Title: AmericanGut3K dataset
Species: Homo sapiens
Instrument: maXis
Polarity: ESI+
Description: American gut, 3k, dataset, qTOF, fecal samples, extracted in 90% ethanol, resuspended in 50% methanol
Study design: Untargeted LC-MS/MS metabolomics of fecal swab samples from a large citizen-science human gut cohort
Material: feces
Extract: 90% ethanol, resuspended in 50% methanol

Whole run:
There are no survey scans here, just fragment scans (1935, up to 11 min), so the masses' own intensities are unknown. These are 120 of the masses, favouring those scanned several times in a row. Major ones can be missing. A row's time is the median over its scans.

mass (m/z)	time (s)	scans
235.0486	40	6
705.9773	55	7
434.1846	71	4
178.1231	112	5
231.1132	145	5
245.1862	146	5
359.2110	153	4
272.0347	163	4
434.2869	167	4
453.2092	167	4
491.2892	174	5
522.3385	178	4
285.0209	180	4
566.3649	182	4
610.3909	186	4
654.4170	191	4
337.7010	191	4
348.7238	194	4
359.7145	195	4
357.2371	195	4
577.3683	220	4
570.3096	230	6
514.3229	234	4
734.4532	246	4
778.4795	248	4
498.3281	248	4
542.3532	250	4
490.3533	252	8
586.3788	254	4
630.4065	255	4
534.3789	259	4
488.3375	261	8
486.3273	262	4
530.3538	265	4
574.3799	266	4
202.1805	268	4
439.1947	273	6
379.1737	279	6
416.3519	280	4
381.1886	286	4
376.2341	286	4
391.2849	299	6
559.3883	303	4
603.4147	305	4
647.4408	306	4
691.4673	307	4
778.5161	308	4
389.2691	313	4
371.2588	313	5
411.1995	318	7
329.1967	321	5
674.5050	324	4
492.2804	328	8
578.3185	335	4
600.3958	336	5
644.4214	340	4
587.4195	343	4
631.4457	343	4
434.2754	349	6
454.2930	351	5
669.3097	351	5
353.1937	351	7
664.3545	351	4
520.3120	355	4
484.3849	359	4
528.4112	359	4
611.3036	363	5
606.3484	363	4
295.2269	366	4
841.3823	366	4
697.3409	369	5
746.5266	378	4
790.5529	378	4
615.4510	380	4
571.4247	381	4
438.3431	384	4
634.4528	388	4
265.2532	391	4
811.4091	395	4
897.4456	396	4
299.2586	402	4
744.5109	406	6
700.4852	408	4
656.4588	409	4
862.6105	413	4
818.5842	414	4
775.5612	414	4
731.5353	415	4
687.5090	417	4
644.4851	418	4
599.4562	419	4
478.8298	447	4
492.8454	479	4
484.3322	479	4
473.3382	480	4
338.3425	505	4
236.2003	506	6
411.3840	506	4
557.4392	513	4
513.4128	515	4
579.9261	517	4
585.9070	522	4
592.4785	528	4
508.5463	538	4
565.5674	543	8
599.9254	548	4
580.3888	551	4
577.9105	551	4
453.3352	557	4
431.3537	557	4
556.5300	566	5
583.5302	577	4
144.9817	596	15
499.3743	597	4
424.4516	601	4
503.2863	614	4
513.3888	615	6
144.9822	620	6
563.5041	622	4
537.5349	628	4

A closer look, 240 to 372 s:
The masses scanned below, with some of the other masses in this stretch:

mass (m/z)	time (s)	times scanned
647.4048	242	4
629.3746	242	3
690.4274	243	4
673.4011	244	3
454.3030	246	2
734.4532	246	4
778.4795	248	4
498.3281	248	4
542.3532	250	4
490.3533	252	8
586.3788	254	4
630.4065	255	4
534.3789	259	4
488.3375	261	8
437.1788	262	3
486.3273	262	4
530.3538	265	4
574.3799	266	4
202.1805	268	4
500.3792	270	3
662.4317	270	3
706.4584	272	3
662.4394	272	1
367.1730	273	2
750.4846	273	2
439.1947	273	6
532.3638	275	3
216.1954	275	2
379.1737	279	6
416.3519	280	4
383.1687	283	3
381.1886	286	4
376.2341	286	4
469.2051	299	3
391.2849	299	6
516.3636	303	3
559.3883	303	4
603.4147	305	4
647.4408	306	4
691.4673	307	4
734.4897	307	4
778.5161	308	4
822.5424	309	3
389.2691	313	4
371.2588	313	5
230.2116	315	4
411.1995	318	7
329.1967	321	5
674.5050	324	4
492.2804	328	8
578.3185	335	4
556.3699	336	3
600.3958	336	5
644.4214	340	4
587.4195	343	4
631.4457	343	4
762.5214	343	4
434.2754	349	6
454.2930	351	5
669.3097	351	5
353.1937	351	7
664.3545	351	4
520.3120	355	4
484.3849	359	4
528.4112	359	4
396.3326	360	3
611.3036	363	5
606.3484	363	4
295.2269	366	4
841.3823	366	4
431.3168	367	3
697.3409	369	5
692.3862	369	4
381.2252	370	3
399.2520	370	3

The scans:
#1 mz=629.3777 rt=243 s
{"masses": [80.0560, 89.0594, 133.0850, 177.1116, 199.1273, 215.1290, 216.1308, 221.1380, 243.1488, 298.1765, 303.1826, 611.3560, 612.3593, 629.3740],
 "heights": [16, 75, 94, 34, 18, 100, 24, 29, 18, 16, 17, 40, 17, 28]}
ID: Ion formula probably C29H57O14+. A better scan would help confirm this.

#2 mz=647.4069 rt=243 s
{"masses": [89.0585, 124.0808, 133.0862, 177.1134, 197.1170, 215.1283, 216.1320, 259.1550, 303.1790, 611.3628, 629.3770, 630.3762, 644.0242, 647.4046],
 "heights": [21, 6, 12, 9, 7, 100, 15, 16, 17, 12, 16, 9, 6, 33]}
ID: Small ions: 89.0585 C4H9O2+. Commonly read as 89.0585 (polyethylene glycol unit), though other structures fit.

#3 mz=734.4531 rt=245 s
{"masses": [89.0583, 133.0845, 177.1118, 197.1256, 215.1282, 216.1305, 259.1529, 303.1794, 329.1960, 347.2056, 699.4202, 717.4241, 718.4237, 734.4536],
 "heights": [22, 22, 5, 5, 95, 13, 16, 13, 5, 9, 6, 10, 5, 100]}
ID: C33H68NO16+; most likely C33H64O16 as [M+NH4]+. No structure assigned. Confidence 0.83.
Assigned peaks: 734.4536 precursor | 718.4237 C32H64NO16+ loss of CH4 | 717.4241 C33H65O16+ loss of NH3 | 347.2056 C17H31O7+ | 329.1960 C17H29O6+ | 303.1794 C15H27O6+ | 259.1529 C13H23O5+ | 215.1282 C11H19O4+ | 177.1118 C8H17O4+

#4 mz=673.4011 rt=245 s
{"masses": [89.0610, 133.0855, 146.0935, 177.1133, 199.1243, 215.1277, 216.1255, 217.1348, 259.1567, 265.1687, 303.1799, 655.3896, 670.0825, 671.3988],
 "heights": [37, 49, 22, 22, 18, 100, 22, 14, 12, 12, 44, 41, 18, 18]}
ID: Ion formula probably C31H61O15+. A better scan would help confirm this. Confidence 0.81.
Possible structures for C31H60O15 [M+H]+ (probability): C#CCOCCOCCOCCOCCOCCOCCOCCOCCOCCOCCOCCOCCOCCOCCO: 10% | not listed: 90%
Assigned peaks: 655.3896 C31H59O14+ loss of H2O | 303.1799 C15H27O6+ | 215.1277 C11H19O4+

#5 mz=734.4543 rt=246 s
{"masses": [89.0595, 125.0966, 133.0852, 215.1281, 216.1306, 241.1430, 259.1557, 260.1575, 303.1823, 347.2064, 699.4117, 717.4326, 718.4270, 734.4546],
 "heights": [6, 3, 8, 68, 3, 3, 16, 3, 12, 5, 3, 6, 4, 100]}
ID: Ion formula probably C33H68NO16+. Confidence 0.90.
Assigned peaks: 734.4546 precursor | 699.4117 C33H63O15+ loss of H2O + NH3 | 347.2064 C17H31O7+ | 303.1823 C18H25NO3+• | 259.1557 C16H21NO2+• | 241.1430 C13H21O4+ | 215.1281 C11H19O4+ | 125.0966 C8H13O+ | 89.0595 C4H9O2+

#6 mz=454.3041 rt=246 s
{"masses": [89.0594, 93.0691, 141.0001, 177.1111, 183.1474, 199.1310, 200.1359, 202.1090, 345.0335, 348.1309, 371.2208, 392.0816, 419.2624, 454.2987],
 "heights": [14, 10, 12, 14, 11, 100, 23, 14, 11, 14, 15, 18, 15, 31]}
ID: Small ions: 93.0691 C7H9+, 89.0594 C4H9O2+.

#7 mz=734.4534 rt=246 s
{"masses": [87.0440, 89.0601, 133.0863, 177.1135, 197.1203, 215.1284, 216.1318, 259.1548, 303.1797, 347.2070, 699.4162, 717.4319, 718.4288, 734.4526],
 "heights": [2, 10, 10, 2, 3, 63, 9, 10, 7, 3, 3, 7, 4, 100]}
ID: C33H68NO16+; most likely C33H64O16 as [M+NH4]+. No structure assigned. Confidence 0.83.
Assigned peaks: 734.4526 precursor | 699.4162 C33H63O15+ loss of H2O + NH3 | 347.2070 C17H31O7+ | 303.1797 C15H27O6+ | 259.1548 C13H23O5+ | 215.1284 C11H19O4+ | 89.0601 C4H9O2+

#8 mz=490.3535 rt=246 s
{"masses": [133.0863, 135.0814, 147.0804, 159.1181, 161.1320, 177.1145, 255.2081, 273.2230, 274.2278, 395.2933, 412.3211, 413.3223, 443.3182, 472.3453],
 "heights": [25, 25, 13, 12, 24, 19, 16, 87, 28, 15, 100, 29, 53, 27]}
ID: Composition C29H48NO5+; not identified further. A better scan would help confirm this.

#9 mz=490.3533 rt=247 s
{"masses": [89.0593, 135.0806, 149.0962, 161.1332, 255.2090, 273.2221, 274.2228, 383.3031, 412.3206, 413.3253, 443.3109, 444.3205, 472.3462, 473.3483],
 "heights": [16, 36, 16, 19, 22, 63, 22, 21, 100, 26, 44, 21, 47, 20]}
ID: C29H48NO5+; most likely C29H47NO5 as [M+H]+. No structure assigned. Confidence 0.89. Class: Steroids and steroid derivatives. A better scan would help confirm this.
Assigned peaks: 444.3205 C28H44O4+• | 412.3206 C27H42NO2+ loss of C2H6O3 | 273.2221 C19H29O+ | 255.2090 C19H27+ | 149.0962 C10H13O+ | 135.0806 C9H11O+

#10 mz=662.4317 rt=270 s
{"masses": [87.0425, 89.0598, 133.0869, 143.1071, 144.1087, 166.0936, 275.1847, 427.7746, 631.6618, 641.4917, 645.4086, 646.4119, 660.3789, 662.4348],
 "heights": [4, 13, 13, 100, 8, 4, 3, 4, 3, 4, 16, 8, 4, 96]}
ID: Composition C30H64NO14+; not identified further. A better scan would help confirm this. Confidence 0.92.
Assigned peaks: 662.4348 precursor | 143.1071 C8H15O2+ | 89.0598 C4H9O2+

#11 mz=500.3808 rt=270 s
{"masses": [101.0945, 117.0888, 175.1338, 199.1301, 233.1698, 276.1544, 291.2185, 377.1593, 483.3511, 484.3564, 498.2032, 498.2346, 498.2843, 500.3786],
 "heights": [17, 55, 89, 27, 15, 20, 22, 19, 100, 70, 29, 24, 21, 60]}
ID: Composition C24H54NO9+; not identified further. A better scan would help confirm this. Much of the strong signal is not assigned to this ion.

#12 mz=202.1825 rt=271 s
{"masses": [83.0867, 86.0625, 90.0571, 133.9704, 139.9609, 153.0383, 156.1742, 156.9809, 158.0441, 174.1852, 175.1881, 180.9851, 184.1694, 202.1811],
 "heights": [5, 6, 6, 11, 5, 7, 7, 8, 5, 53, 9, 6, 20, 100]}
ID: No confident match or formula.

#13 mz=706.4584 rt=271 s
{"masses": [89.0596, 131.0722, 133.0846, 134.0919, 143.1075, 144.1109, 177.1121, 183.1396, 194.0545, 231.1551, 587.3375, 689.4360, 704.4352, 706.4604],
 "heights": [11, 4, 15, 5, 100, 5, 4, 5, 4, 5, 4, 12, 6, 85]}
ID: Ion formula probably C32H68NO15+. A better scan would help confirm this.

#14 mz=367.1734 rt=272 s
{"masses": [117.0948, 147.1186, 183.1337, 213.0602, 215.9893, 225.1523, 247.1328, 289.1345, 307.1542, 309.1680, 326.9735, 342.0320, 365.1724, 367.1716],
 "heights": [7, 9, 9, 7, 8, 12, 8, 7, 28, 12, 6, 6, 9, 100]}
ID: Ion formula probably C17H28NaO7+. A better scan would help confirm this.

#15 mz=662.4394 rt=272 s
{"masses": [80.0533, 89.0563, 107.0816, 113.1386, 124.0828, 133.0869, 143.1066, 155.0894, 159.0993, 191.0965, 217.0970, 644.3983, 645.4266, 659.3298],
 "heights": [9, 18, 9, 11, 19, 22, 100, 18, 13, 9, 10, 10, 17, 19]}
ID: Small ions: 143.1066 C8H15O2+.

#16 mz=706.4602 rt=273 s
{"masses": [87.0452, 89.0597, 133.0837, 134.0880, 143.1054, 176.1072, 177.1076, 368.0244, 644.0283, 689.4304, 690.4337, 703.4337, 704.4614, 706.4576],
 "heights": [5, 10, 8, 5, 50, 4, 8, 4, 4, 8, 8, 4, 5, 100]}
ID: Ion formula probably C32H68NO15+. Confidence 0.58.
Assigned peaks: 706.4576 precursor | 689.4304 C32H65O15+ loss of NH3 | 176.1072 C11H14NO+ | 143.1054 C8H15O2+ | 89.0597 C4H9O2+

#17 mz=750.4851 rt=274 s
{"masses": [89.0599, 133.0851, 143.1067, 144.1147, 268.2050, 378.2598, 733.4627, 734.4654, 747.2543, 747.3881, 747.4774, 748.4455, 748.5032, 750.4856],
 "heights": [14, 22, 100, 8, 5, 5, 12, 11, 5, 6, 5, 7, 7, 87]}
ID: Ion formula probably C34H72NO16+. A better scan would help confirm this. Confidence 0.66.
Possible structures for C34H68O16 [M+NH4]+ (probability): CCCCCC(=O)OCCOCCOCCOCCOCCOCCOCCOCCOCCOCCOCCOCCOCCOCCO (in silico): 13% | not listed: 87%
Assigned peaks: 750.4856 precursor | 268.2050 C19H26N+ | 143.1067 C8H15O2+ | 89.0599 C4H9O2+

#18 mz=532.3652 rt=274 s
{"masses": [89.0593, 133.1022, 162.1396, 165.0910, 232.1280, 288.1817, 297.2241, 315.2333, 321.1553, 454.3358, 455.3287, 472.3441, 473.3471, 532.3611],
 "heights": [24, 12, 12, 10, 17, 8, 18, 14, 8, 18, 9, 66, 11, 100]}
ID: Neutral losses: C2H4O2 to 472.3441. Small ions: 89.0593 C4H9O2+. Commonly read as 89.0593 (polyethylene glycol unit), though other structures fit.

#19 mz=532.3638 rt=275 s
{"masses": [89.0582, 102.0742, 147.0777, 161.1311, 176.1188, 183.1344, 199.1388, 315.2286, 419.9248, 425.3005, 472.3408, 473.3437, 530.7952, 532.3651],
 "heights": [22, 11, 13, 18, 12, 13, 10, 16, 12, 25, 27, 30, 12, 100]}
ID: Neutral losses: C2H4O2 to 472.3408.

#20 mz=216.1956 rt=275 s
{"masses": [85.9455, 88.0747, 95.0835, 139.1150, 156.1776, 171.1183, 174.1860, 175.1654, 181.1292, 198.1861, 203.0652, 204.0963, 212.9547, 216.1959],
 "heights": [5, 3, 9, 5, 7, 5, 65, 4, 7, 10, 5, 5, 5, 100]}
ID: C12H26NO2+; most likely C12H25NO2 as [M+H]+. No structure assigned. Confidence 0.93. Class: Carboxylic acids and derivatives. A better scan would help confirm this.
Possible structures for C12H25NO2 [M+H]+ (probability): CCCCCCCCN(CCO)C(C)=O (in silico): 18% | not listed: 82%
Assigned peaks: 216.1959 precursor | 198.1861 C12H24NO+ loss of H2O | 174.1860 C10H24NO+ loss of C2H2O | 88.0747 C4H10NO+

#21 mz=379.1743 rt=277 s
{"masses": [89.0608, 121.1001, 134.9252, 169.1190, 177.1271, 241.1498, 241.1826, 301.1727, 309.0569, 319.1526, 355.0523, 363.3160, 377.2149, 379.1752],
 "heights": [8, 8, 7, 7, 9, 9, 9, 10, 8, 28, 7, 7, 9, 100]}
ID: Ion formula probably C20H27O7+. A better scan would help confirm this.

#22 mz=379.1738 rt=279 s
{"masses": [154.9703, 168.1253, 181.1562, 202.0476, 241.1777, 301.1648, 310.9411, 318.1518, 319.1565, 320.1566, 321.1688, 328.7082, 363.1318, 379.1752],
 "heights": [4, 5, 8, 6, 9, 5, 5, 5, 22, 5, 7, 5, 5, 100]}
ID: Ion formula probably C20H27O7+. A better scan would help confirm this.

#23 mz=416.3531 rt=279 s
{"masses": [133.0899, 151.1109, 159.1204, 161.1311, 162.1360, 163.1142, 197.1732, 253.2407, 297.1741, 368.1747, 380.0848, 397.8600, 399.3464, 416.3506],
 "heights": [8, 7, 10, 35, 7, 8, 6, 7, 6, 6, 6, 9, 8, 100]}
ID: Ion formula probably C27H46NO2+.

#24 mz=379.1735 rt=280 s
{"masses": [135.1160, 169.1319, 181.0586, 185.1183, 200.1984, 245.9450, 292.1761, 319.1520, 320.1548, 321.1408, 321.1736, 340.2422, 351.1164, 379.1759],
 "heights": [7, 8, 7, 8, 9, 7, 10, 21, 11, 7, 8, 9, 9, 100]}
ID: Neutral losses: C2H4O2 to 319.1520. Small ions: 135.1160 C10H15+.

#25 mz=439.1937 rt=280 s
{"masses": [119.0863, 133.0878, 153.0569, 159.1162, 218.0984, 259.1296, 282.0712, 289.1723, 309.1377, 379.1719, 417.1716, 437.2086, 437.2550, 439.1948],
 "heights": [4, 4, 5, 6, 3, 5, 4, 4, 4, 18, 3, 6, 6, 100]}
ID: Ion formula probably C20H32NaO9+. A better scan would help confirm this.

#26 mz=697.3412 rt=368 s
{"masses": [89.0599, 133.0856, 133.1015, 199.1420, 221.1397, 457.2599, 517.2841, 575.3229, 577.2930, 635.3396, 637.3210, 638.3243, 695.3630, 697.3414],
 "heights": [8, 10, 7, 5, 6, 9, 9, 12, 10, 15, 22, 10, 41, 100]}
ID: Ion formula probably C33H54NaO14+. A better scan would help confirm this. Confidence 0.81.
Assigned peaks: 697.3414 precursor | 635.3396 C32H52NaO11+ loss of CH2O3 | 517.2841 C22H45O13+ | 89.0599 C4H9O2+

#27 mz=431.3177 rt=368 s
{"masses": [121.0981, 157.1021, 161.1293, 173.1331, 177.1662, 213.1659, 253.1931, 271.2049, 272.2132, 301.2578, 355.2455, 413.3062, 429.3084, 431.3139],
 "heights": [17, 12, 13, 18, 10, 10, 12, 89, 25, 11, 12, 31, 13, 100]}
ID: Ion formula probably C27H43O4+. Confidence 0.62.
Assigned peaks: 413.3062 C27H41O3+ loss of H2O | 272.2132 C19H28O+• | 271.2049 C19H27O+ | 253.1931 C19H25+ | 173.1331 C13H17+

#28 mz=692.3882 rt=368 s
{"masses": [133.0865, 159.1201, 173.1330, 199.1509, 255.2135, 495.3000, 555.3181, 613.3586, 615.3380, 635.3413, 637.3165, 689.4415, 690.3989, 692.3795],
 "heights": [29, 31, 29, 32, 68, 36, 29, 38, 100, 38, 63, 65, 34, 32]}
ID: Ion formula probably C33H58NO14+. A better scan would help confirm this.

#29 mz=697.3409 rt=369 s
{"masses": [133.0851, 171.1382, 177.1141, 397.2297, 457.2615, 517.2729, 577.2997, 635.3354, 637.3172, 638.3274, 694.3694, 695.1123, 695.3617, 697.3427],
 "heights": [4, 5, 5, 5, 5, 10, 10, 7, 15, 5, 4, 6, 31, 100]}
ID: Ion formula probably C33H54NaO14+. A better scan would help confirm this. Confidence 0.80.
Assigned peaks: 697.3427 precursor | 637.3172 C31H50NaO12+ loss of C2H4O2 | 635.3354 C32H52NaO11+ loss of CH2O3 | 517.2729 C27H42NaO8+ | 457.2615 C20H41O11+ | 171.1382 C10H19O2+

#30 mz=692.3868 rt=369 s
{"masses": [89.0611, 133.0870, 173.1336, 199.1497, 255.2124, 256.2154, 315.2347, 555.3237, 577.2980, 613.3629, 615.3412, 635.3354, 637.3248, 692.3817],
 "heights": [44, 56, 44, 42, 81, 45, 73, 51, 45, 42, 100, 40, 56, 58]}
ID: Ion formula probably C33H58NO14+. A better scan would help confirm this.

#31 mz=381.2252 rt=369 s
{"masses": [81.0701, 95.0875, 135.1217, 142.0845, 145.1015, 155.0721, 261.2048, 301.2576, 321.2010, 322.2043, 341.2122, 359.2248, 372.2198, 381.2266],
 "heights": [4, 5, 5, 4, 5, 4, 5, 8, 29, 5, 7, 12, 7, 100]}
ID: Ion formula probably C19H34NaO6+.

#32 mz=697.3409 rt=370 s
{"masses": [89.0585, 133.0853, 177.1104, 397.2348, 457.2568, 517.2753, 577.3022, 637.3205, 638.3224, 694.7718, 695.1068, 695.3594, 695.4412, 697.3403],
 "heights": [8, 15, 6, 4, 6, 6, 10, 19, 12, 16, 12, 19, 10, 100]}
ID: Ion formula probably C33H54NaO14+. A better scan would help confirm this. Confidence 0.80.
Assigned peaks: 697.3403 precursor | 638.3224 C31H51NaO12+• | 577.3022 C31H45O10+ | 517.2753 C27H42NaO8+ | 457.2568 C25H38NaO6+ | 397.2348 C23H34NaO4+ | 89.0585 C4H9O2+

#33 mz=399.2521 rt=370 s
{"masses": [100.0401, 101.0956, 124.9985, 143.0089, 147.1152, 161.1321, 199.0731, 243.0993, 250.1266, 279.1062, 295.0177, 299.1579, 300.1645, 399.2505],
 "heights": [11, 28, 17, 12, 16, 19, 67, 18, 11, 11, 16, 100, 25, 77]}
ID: Ion formula probably C18H40O7P+.

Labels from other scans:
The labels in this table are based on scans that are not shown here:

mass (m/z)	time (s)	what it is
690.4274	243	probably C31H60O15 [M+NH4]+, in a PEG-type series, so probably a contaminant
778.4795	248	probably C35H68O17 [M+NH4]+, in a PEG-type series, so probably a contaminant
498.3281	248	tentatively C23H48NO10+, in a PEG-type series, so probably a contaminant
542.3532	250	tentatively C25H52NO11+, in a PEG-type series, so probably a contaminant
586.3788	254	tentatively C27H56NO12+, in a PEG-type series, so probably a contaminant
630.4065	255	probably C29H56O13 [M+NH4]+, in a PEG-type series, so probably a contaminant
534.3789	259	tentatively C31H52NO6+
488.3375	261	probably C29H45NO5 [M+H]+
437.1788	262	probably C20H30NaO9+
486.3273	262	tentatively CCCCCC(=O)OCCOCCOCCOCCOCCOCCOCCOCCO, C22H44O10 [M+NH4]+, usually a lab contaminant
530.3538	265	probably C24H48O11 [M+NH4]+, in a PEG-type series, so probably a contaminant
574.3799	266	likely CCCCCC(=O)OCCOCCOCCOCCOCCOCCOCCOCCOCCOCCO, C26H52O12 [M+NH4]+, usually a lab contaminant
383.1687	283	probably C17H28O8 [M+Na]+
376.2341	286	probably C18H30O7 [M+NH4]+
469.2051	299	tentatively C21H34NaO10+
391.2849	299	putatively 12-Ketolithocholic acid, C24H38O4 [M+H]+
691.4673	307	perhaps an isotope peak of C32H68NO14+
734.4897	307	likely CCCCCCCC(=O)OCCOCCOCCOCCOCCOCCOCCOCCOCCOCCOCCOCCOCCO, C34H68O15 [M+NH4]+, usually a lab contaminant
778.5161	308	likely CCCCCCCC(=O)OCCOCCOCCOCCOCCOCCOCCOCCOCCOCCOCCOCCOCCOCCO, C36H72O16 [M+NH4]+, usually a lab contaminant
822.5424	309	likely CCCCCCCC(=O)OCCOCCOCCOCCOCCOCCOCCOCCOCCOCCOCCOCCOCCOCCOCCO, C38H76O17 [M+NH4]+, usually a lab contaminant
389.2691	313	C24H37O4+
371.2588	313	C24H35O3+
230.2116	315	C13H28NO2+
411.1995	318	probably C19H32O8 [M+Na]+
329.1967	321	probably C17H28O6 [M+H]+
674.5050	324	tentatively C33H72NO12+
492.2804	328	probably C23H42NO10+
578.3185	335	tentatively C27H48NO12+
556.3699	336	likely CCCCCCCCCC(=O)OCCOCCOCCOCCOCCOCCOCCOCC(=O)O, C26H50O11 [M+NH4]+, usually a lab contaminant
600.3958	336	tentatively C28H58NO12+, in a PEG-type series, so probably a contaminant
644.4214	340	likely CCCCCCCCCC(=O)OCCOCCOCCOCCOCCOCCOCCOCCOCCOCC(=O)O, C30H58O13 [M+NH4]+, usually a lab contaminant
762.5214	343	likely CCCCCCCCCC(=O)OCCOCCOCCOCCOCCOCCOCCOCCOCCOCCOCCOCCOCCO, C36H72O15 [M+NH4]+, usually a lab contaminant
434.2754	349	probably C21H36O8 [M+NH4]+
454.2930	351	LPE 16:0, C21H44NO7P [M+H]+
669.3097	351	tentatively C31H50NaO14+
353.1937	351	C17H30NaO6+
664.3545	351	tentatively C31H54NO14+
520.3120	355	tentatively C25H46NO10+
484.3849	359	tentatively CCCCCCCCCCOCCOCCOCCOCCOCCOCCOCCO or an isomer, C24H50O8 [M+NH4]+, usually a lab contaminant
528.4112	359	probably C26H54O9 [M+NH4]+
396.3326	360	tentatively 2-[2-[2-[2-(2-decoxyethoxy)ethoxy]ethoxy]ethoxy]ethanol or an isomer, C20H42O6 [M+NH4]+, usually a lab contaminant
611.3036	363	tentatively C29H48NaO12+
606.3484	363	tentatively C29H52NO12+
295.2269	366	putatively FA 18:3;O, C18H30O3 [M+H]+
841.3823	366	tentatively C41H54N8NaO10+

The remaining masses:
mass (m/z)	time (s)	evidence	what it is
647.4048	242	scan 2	no label
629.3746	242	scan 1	tentatively C29H57O14+, in a PEG-type series, so probably a contaminant
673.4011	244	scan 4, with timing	probably [M+H]+ of the molecule that gives 690.4274 (C31H60O15), in a PEG-type series, so probably a contaminant
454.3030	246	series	likely a PEG-type polymer or detergent, one of a series 44.026 Da apart in neutral mass
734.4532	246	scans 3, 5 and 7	probably C33H64O16 [M+NH4]+, in a PEG-type series, so probably a contaminant
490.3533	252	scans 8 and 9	probably C29H47NO5 [M+H]+
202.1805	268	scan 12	no label
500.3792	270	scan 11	probably C24H54NO9+ (the spectrum may be mixed)
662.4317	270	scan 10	probably C30H64NO14+
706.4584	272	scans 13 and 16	tentatively C32H68NO15+
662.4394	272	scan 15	no label
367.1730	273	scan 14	tentatively C17H28NaO7+
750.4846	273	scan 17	tentatively C34H72NO16+
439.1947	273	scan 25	tentatively C20H32NaO9+
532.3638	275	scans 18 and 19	no label
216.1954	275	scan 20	probably C12H25NO2 [M+H]+
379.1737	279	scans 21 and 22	tentatively C20H27O7+
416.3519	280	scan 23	tentatively C27H46NO2+
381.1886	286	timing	probably [M+Na]+ of the molecule that gives 376.2341 (C18H30O7)
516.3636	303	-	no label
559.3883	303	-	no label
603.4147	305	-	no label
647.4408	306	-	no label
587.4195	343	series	likely a PEG-type polymer or detergent, one of a series 44.026 Da apart in neutral mass
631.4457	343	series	likely a PEG-type polymer or detergent, one of a series 44.026 Da apart in neutral mass
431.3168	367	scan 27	tentatively C27H43O4+
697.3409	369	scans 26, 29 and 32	tentatively C33H54NaO14+
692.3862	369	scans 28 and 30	tentatively C33H58NO14+
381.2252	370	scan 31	tentatively C19H34NaO6+
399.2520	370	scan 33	tentatively C18H40O7P+

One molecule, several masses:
- At 243 s, 2 masses probably come from one molecule, C31H60O15, in a PEG-type series, so probably a contaminant: 690.4274 [M+NH4]+ and 673.4011 [M+H]+.
- At 286 s, 2 masses probably come from one molecule, C18H30O7: 376.2341 [M+NH4]+ and 381.1886 [M+Na]+.